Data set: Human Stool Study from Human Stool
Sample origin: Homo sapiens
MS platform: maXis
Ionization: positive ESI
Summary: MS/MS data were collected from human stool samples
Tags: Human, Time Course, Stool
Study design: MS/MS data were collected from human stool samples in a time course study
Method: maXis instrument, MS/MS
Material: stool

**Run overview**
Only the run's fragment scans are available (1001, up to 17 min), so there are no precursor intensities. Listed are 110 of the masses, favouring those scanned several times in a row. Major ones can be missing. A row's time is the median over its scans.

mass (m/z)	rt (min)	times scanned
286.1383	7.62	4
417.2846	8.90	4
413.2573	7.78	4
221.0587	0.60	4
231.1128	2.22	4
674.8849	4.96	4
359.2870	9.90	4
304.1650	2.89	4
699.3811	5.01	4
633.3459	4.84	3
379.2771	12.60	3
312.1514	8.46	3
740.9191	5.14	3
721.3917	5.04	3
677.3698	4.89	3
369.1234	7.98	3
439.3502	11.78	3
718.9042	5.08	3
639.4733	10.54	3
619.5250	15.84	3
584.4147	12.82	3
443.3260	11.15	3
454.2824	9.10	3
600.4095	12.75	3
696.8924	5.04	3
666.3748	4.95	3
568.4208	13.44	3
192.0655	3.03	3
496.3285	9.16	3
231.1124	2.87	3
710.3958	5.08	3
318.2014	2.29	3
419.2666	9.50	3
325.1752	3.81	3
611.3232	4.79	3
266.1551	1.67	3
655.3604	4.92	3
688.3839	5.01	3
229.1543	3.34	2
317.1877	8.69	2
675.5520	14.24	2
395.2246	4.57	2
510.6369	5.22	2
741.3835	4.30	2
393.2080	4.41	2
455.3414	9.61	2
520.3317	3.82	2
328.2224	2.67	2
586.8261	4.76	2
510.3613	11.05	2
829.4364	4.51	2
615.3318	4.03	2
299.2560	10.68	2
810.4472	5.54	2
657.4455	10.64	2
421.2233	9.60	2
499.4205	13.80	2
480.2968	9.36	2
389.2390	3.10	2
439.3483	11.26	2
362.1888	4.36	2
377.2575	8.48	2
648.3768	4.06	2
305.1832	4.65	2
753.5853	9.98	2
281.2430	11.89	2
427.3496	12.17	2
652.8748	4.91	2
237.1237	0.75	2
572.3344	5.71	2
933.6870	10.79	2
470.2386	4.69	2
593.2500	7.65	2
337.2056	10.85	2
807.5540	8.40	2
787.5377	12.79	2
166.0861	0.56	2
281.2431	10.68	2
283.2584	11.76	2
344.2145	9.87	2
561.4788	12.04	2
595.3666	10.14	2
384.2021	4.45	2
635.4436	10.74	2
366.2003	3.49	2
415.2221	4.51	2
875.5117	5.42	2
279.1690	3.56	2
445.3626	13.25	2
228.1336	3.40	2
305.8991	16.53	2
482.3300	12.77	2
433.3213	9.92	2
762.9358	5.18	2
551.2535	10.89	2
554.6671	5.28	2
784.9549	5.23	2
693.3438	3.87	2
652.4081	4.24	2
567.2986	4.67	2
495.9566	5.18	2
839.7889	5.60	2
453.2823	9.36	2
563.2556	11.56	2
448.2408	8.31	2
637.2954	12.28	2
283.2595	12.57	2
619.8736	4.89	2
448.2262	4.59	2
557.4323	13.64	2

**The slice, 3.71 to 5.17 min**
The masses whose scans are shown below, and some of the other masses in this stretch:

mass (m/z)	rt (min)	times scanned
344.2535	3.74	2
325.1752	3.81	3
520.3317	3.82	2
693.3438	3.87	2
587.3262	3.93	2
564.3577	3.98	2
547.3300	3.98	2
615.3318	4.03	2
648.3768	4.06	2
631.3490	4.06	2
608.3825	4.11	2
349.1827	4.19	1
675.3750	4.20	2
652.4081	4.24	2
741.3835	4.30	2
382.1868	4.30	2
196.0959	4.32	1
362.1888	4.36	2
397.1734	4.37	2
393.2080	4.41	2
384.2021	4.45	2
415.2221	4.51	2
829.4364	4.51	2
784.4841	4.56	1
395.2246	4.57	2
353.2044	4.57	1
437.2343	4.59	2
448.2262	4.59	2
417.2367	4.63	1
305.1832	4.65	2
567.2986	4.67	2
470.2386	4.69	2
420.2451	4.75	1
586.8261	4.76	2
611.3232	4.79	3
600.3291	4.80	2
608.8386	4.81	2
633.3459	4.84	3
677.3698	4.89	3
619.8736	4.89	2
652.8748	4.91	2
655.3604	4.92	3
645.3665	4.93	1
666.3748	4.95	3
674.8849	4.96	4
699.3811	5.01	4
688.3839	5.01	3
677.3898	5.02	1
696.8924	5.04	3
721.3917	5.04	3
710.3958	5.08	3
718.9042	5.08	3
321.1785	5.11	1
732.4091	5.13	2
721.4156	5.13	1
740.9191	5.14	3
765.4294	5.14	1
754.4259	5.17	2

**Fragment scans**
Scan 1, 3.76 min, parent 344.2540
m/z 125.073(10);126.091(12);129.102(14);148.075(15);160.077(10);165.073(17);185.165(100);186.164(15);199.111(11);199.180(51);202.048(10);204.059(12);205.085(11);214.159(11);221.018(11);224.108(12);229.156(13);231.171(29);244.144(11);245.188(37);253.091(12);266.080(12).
Ion C17H34N3O4+, likely [M+H]+ of C17H33N3O4; structure open.
Peak assignments:
- 125.073 = C6H9N2O+
- 126.091 = C7H12NO+
- 129.102 = C6H13N2O+
- 148.075 = C9H10NO+
- 160.077 = C10H10NO+
- 185.165 = C10H21N2O+
- 199.180 = C11H23N2O+
- 214.159 = C15H20N+
- 229.156 = C11H21N2O3+
- 231.171 = C11H23N2O3+

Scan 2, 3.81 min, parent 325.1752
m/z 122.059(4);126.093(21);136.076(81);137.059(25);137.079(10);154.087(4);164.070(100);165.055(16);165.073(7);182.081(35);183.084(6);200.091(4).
Best ion formula, uncertain: C16H25N2O5+. This spectrum alone may not be enough to confirm it.
Peak assignments:
- 122.059 = C7H8NO+
- 126.093 = C7H12NO+
- 136.076 = C8H10NO+
- 137.059 = C8H9O2+
- 154.087 = C8H12NO2+
- 164.070 = C9H10NO2+
- 165.055 = C9H9O3+
- 182.081 = C9H12NO3+
- 200.091 = C9H14NO4+

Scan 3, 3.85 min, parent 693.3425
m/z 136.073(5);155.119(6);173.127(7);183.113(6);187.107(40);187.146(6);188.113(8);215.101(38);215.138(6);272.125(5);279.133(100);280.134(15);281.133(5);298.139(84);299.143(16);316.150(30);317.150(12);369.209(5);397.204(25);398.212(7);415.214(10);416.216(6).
Ion C32H49N6O11+, likely [M+H]+ of C32H48N6O11; structure open.
Ranked candidates for C32H48N6O11 [M+H]+:
- CC(C)C(NC(=O)C(N)CC(=O)O)C(=O)NC(C(=O)NC(C(=O)N1CCCC1C(=O)NC(Cc1ccc(O)cc1)C(=O)O)C(C)C)C(C)O (in silico) 20%
- other 80%
Peak assignments:
- 155.119 = C8H15N2O+
- 183.113 = C9H15N2O2+
- 187.107 = C8H15N2O3+
- 272.125 = C11H18N3O5+
- 280.134 = C18H18NO2+
- 398.212 = C15H32N3O9+

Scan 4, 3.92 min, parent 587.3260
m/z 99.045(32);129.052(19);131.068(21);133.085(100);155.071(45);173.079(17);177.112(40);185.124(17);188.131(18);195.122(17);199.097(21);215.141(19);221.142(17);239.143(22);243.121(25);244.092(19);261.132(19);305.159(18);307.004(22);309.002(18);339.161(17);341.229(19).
The ion is C26H51O14+. This ion alone may not settle the call.
Peak assignments:
- 99.045 = C5H7O2+
- 131.068 = C6H11O3+
- 133.085 = C6H13O3+
- 155.071 = C8H11O3+
- 173.079 = C8H13O4+
- 177.112 = C8H17O4+
- 195.122 = C8H19O5+
- 199.097 = C10H15O4+
- 215.141 = C15H19O+
- 239.143 = C17H19O+
- 243.121 = C12H19O5+
- 261.132 = C12H21O6+
- 305.159 = C14H25O7+
- 339.161 = C14H27O9+

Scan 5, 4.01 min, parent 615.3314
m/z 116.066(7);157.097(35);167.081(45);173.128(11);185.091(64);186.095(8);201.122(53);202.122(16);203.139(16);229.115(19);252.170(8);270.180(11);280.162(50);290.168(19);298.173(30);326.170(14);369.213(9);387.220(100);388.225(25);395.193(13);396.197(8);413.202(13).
Ion C27H47N6O10+, likely [M+H]+ of C27H46N6O10; structure open.
Peak assignments:
- 157.097 = C7H13N2O2+
- 167.081 = C8H11N2O2+
- 173.128 = C8H17N2O2+
- 185.091 = C8H13N2O3+
- 203.139 = C9H19N2O3+
- 229.115 = C5H17N4O6+
- 280.162 = C9H22N5O5+
- 298.173 = C9H24N5O6+

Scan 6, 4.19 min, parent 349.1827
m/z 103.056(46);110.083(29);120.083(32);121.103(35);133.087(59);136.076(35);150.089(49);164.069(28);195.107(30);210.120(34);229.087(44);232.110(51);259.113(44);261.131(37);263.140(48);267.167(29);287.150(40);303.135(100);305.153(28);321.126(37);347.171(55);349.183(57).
Fragments with one fitting formula: 121.103 C9H13+. No confident formula. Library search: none.

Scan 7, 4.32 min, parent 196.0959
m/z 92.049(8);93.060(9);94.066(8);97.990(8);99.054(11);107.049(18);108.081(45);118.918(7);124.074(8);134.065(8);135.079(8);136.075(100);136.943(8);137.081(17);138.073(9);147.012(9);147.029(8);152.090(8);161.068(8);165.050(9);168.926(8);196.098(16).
Ion C10H14NO3+, likely [M+H]+ of C10H13NO3; structure open.
Peak assignments:
- 92.049 = C6H6N+
- 94.066 = C6H8N+
- 107.049 = C7H7O+ (C3H7NO2 lost)
- 108.081 = C7H10N+ (C3H4O3 lost)
- 124.074 = C7H10NO+ (C3H4O2 lost)
- 135.079 = C9H11O+ (CH3NO2 lost)
- 136.075 = C8H10NO+ (C2H4O2 lost)
- 196.098 = C10H14NO3+ precursor

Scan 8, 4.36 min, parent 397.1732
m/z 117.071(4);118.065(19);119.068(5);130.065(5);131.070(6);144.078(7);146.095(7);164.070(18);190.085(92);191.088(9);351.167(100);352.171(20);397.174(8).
[M+H]+ of C22H24N2O5. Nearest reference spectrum Benazeprilat, O=C(O)CN1C(=O)C(NC(CCc2ccccc2)C(=O)O)CCc2ccccc21; the fit is partial, so an isomer is as likely.
Peak assignments:
- 117.071 = C9H9+
- 118.065 = C8H8N+
- 130.065 = C9H8N+
- 131.070 = C6H11O3+
- 146.095 = C10H12N+
- 164.070 = C9H10NO2+
- 190.085 = C11H12NO2+
- 351.167 = C21H23N2O3+ (CH2O2 lost)
- 397.174 = C22H25N2O5+ precursor

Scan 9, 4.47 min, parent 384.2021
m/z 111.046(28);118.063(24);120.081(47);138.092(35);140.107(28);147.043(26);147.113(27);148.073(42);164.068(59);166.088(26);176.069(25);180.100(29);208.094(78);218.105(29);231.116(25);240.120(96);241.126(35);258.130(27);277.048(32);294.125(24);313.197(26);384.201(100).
Fragments with one fitting formula: 111.046 C6H7O2+. No confident formula. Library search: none.

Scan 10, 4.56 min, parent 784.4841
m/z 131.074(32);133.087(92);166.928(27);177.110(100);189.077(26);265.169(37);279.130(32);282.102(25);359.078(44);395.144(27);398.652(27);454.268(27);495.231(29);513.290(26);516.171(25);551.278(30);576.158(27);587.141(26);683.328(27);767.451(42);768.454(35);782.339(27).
Best ion formula, uncertain: C34H74NO18+. This scan alone may not settle the call.

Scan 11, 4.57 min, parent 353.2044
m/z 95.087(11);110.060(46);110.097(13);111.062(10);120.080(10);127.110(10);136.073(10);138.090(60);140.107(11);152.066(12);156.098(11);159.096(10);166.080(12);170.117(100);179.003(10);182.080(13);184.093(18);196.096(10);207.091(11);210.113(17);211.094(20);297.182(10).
Best ion formula, uncertain: C18H29N2O5+. This scan alone may not settle the call.
Peak assignments:
- 95.087 = C7H11+
- 110.060 = C6H8NO+
- 110.097 = C7H12N+
- 120.080 = C8H10N+
- 127.110 = C8H15O+
- 138.090 = C8H12NO+
- 140.107 = C8H14NO+
- 170.117 = C9H16NO2+
- 182.080 = C9H12NO3+
- 196.096 = C10H14NO3+
- 210.113 = C11H16NO3+
- 297.182 = C15H25N2O4+ (C3H4O lost)

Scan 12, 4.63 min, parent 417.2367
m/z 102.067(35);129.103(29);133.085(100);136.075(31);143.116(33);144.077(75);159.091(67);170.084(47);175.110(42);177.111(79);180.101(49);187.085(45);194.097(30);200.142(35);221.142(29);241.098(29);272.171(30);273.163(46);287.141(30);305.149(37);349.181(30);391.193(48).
Tentative formulas, best first: C23H33N2O5+, score 0.11. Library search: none.

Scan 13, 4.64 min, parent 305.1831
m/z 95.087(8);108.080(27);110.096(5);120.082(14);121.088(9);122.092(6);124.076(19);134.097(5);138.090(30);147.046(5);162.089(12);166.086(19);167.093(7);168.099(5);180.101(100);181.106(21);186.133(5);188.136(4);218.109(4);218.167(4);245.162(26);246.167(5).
The ion is C17H25N2O3+.
Peak assignments:
- 95.087 = C7H11+
- 108.080 = C7H10N+
- 110.096 = C7H12N+
- 120.082 = C8H10N+
- 124.076 = C7H10NO+
- 134.097 = C9H12N+
- 138.090 = C8H12NO+
- 147.046 = C9H7O2+
- 166.086 = C9H12NO2+
- 180.101 = C10H14NO2+
- 245.162 = C15H21N2O+ (C2H4O2 lost)

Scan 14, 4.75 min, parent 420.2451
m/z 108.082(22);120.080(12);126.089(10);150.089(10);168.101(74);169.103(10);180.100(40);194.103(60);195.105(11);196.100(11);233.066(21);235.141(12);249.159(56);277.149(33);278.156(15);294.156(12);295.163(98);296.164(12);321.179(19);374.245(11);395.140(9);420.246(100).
Best ion formula, uncertain: C22H34N3O5+. This scan alone may not settle the call.
Peak assignments:
- 108.082 = C7H10N+
- 120.080 = C8H10N+
- 168.101 = C9H14NO2+
- 194.103 = C7H16NO5+
- 249.159 = C14H21N2O2+
- 278.156 = C19H20NO+
- 295.163 = C15H23N2O4+
- 321.179 = C17H25N2O4+ (C5H9NO lost)
- 374.245 = C21H32N3O3+ (CH2O2 lost)
- 420.246 = C22H34N3O5+ precursor

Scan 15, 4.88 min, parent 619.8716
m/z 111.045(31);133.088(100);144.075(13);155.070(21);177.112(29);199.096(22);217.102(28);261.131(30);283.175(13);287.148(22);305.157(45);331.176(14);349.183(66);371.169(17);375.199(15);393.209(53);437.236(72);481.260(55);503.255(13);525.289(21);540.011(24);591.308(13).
Reads as inorganic or metal-containing ion. This scan alone may not settle the call.

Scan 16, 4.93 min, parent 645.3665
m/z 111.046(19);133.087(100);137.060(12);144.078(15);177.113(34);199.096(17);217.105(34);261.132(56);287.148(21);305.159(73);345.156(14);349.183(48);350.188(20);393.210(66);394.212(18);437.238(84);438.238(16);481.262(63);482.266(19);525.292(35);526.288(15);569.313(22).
Fragments with one fitting formula: 111.046 C6H7O2+. No confident formula. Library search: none.

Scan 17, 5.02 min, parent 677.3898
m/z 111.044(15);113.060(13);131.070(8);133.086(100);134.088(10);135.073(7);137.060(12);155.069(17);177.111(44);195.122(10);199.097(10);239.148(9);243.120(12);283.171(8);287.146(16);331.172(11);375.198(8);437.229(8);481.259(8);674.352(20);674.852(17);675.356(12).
Tentative formulas, best first: C37H57O11+, score 0.31. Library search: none.

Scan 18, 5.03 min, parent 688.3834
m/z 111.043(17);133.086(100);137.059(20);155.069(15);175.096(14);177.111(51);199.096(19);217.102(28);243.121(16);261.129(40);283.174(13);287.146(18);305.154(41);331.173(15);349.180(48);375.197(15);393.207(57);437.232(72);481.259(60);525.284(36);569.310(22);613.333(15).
Tentative formulas, best first: C41H54NO8+, score 0.10. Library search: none.

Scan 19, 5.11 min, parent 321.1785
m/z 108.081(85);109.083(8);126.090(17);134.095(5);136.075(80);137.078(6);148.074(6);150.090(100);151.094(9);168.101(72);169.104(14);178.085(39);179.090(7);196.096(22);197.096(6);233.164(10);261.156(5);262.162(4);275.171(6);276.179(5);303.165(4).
Ion C17H25N2O4+, likely [M+H]+ of C17H24N2O4; structure open.
Peak assignments:
- 108.081 = C7H10N+
- 126.090 = C7H12NO+
- 134.095 = C9H12N+
- 136.075 = C8H10NO+
- 148.074 = C9H10NO+
- 150.090 = C9H12NO+
- 168.101 = C9H14NO2+
- 178.085 = C10H12NO2+
- 196.096 = C10H14NO3+
- 233.164 = C14H21N2O+ (C3H4O3 lost)

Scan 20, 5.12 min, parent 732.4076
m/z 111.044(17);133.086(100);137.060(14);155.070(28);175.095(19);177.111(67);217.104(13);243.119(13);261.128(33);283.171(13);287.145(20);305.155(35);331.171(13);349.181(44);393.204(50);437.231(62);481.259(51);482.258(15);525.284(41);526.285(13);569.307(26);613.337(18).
Tentative formulas, best first: C36H63NO12P+, score 0.14. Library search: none.

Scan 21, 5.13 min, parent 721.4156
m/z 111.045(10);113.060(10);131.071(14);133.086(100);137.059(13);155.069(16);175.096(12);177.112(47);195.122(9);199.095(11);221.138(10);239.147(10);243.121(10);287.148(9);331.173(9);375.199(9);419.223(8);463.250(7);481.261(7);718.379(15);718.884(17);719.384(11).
Tentative formulas, best first: C39H61O12+, score 0.31. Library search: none.

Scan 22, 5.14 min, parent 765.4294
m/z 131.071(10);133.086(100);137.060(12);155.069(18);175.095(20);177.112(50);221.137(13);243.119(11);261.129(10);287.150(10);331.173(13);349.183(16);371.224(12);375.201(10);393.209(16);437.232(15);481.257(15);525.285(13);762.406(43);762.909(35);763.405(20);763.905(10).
Best ion formula, uncertain: C37H65O16+. This scan alone may not settle the call.
Ranked candidates for C37H64O16 [M+H]+:
- O=C(O)CCCCC(=O)OCCOCCOCCOCCOCCOCCOCCOCCOCCOCCOCCOCCOCc1ccccc1 10%
- other 90%
Peak assignments:
- 131.071 = C6H11O3+
- 133.086 = C6H13O3+
- 137.060 = C8H9O2+
- 155.069 = C8H11O3+
- 175.095 = C8H15O4+
- 177.112 = C8H17O4+
- 221.137 = C10H21O5+
- 243.119 = C19H15+
- 261.129 = C19H17O+
- 287.150 = C14H23O6+
- 375.201 = C18H31O8+
- 525.285 = C24H45O12+

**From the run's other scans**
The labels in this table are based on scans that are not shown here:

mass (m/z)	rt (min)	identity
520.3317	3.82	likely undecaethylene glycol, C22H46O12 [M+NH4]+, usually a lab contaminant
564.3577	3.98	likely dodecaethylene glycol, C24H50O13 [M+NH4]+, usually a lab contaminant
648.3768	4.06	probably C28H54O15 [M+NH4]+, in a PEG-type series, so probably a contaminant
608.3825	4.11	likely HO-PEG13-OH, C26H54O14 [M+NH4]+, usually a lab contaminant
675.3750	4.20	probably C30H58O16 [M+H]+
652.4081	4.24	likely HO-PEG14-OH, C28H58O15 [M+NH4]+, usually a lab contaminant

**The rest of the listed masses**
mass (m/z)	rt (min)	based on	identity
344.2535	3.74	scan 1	probably C17H33N3O4 [M+H]+
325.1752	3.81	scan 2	tentatively C16H25N2O5+
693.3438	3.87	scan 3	probably C32H48N6O11 [M+H]+
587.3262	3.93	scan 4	probably C26H51O14+
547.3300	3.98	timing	probably [M+H]+ of the molecule that gives 564.3577 (likely dodecaethylene glycol), usually a lab contaminant
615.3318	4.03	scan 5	probably C27H46N6O10 [M+H]+
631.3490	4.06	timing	probably [M+H]+ of the molecule that gives 648.3768 (C28H54O15), in a PEG-type series, so probably a contaminant
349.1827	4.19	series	likely an ethoxylated polymer, in a series 44.026 Da apart in neutral mass
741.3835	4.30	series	likely an ethoxylated polymer, in a series 44.026 Da apart in neutral mass
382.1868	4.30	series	likely an ethoxylated polymer, in a series 44.026 Da apart in neutral mass
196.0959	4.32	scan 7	probably C10H13NO3 [M+H]+
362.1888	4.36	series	likely an ethoxylated polymer, in a series 44.026 Da apart in neutral mass
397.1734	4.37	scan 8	tentatively Benazeprilat or an isomer, C22H24N2O5 [M+H]+
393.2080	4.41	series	likely an ethoxylated polymer, in a series 44.026 Da apart in neutral mass
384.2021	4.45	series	likely an ethoxylated polymer, in a series 44.026 Da apart in neutral mass
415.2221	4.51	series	likely an ethoxylated polymer, in a series 44.026 Da apart in neutral mass
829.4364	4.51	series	likely an ethoxylated polymer, in a series 44.026 Da apart in neutral mass
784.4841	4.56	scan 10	tentatively C34H74NO18+, in a PEG-type series, so probably a contaminant
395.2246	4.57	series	likely an ethoxylated polymer, in a series 44.026 Da apart in neutral mass
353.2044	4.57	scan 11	tentatively C18H29N2O5+
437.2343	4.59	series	likely an ethoxylated polymer, in a series 44.026 Da apart in neutral mass
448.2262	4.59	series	likely an ethoxylated polymer, in a series 44.026 Da apart in neutral mass
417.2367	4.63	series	likely an ethoxylated polymer, in a series 44.026 Da apart in neutral mass
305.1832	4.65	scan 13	C17H25N2O3+
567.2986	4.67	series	likely an ethoxylated polymer, in a series 44.026 Da apart in neutral mass
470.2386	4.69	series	likely an ethoxylated polymer, in a series 44.026 Da apart in neutral mass
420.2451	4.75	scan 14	tentatively C22H34N3O5+
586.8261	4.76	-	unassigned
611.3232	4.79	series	likely an ethoxylated polymer, in a series 44.026 Da apart in neutral mass
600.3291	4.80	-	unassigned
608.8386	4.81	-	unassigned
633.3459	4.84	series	likely an ethoxylated polymer, in a series 44.026 Da apart in neutral mass
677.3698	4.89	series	likely an ethoxylated polymer, in a series 44.026 Da apart in neutral mass
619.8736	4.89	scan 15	probably an inorganic or metal-containing ion
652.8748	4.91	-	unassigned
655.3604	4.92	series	likely an ethoxylated polymer, in a series 44.026 Da apart in neutral mass
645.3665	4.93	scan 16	unassigned
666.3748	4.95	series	likely an ethoxylated polymer, in a series 44.026 Da apart in neutral mass
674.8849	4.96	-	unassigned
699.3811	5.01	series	likely an ethoxylated polymer, in a series 44.026 Da apart in neutral mass
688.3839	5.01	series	likely an ethoxylated polymer, in a series 44.026 Da apart in neutral mass
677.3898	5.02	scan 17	unassigned
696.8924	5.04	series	likely an ethoxylated polymer, in a series 44.026 Da apart in neutral mass
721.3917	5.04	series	likely an ethoxylated polymer, in a series 44.026 Da apart in neutral mass
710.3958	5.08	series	likely an ethoxylated polymer, in a series 44.026 Da apart in neutral mass
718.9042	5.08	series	likely an ethoxylated polymer, in a series 44.026 Da apart in neutral mass
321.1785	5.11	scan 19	probably C17H24N2O4 [M+H]+
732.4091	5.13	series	likely an ethoxylated polymer, in a series 44.026 Da apart in neutral mass
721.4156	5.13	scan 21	unassigned
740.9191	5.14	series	likely an ethoxylated polymer, in a series 44.026 Da apart in neutral mass
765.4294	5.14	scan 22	tentatively C37H65O16+
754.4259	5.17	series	likely an ethoxylated polymer, in a series 44.026 Da apart in neutral mass

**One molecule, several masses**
- At 3.98 min, 2 masses probably come from one molecule, likely dodecaethylene glycol (C24H50O13), usually a lab contaminant: 564.3577 [M+NH4]+ and 547.3300 [M+H]+.
- At 4.06 min, 2 masses probably come from one molecule, C28H54O15, in a PEG-type series, so probably a contaminant: 648.3768 [M+NH4]+ and 631.3490 [M+H]+.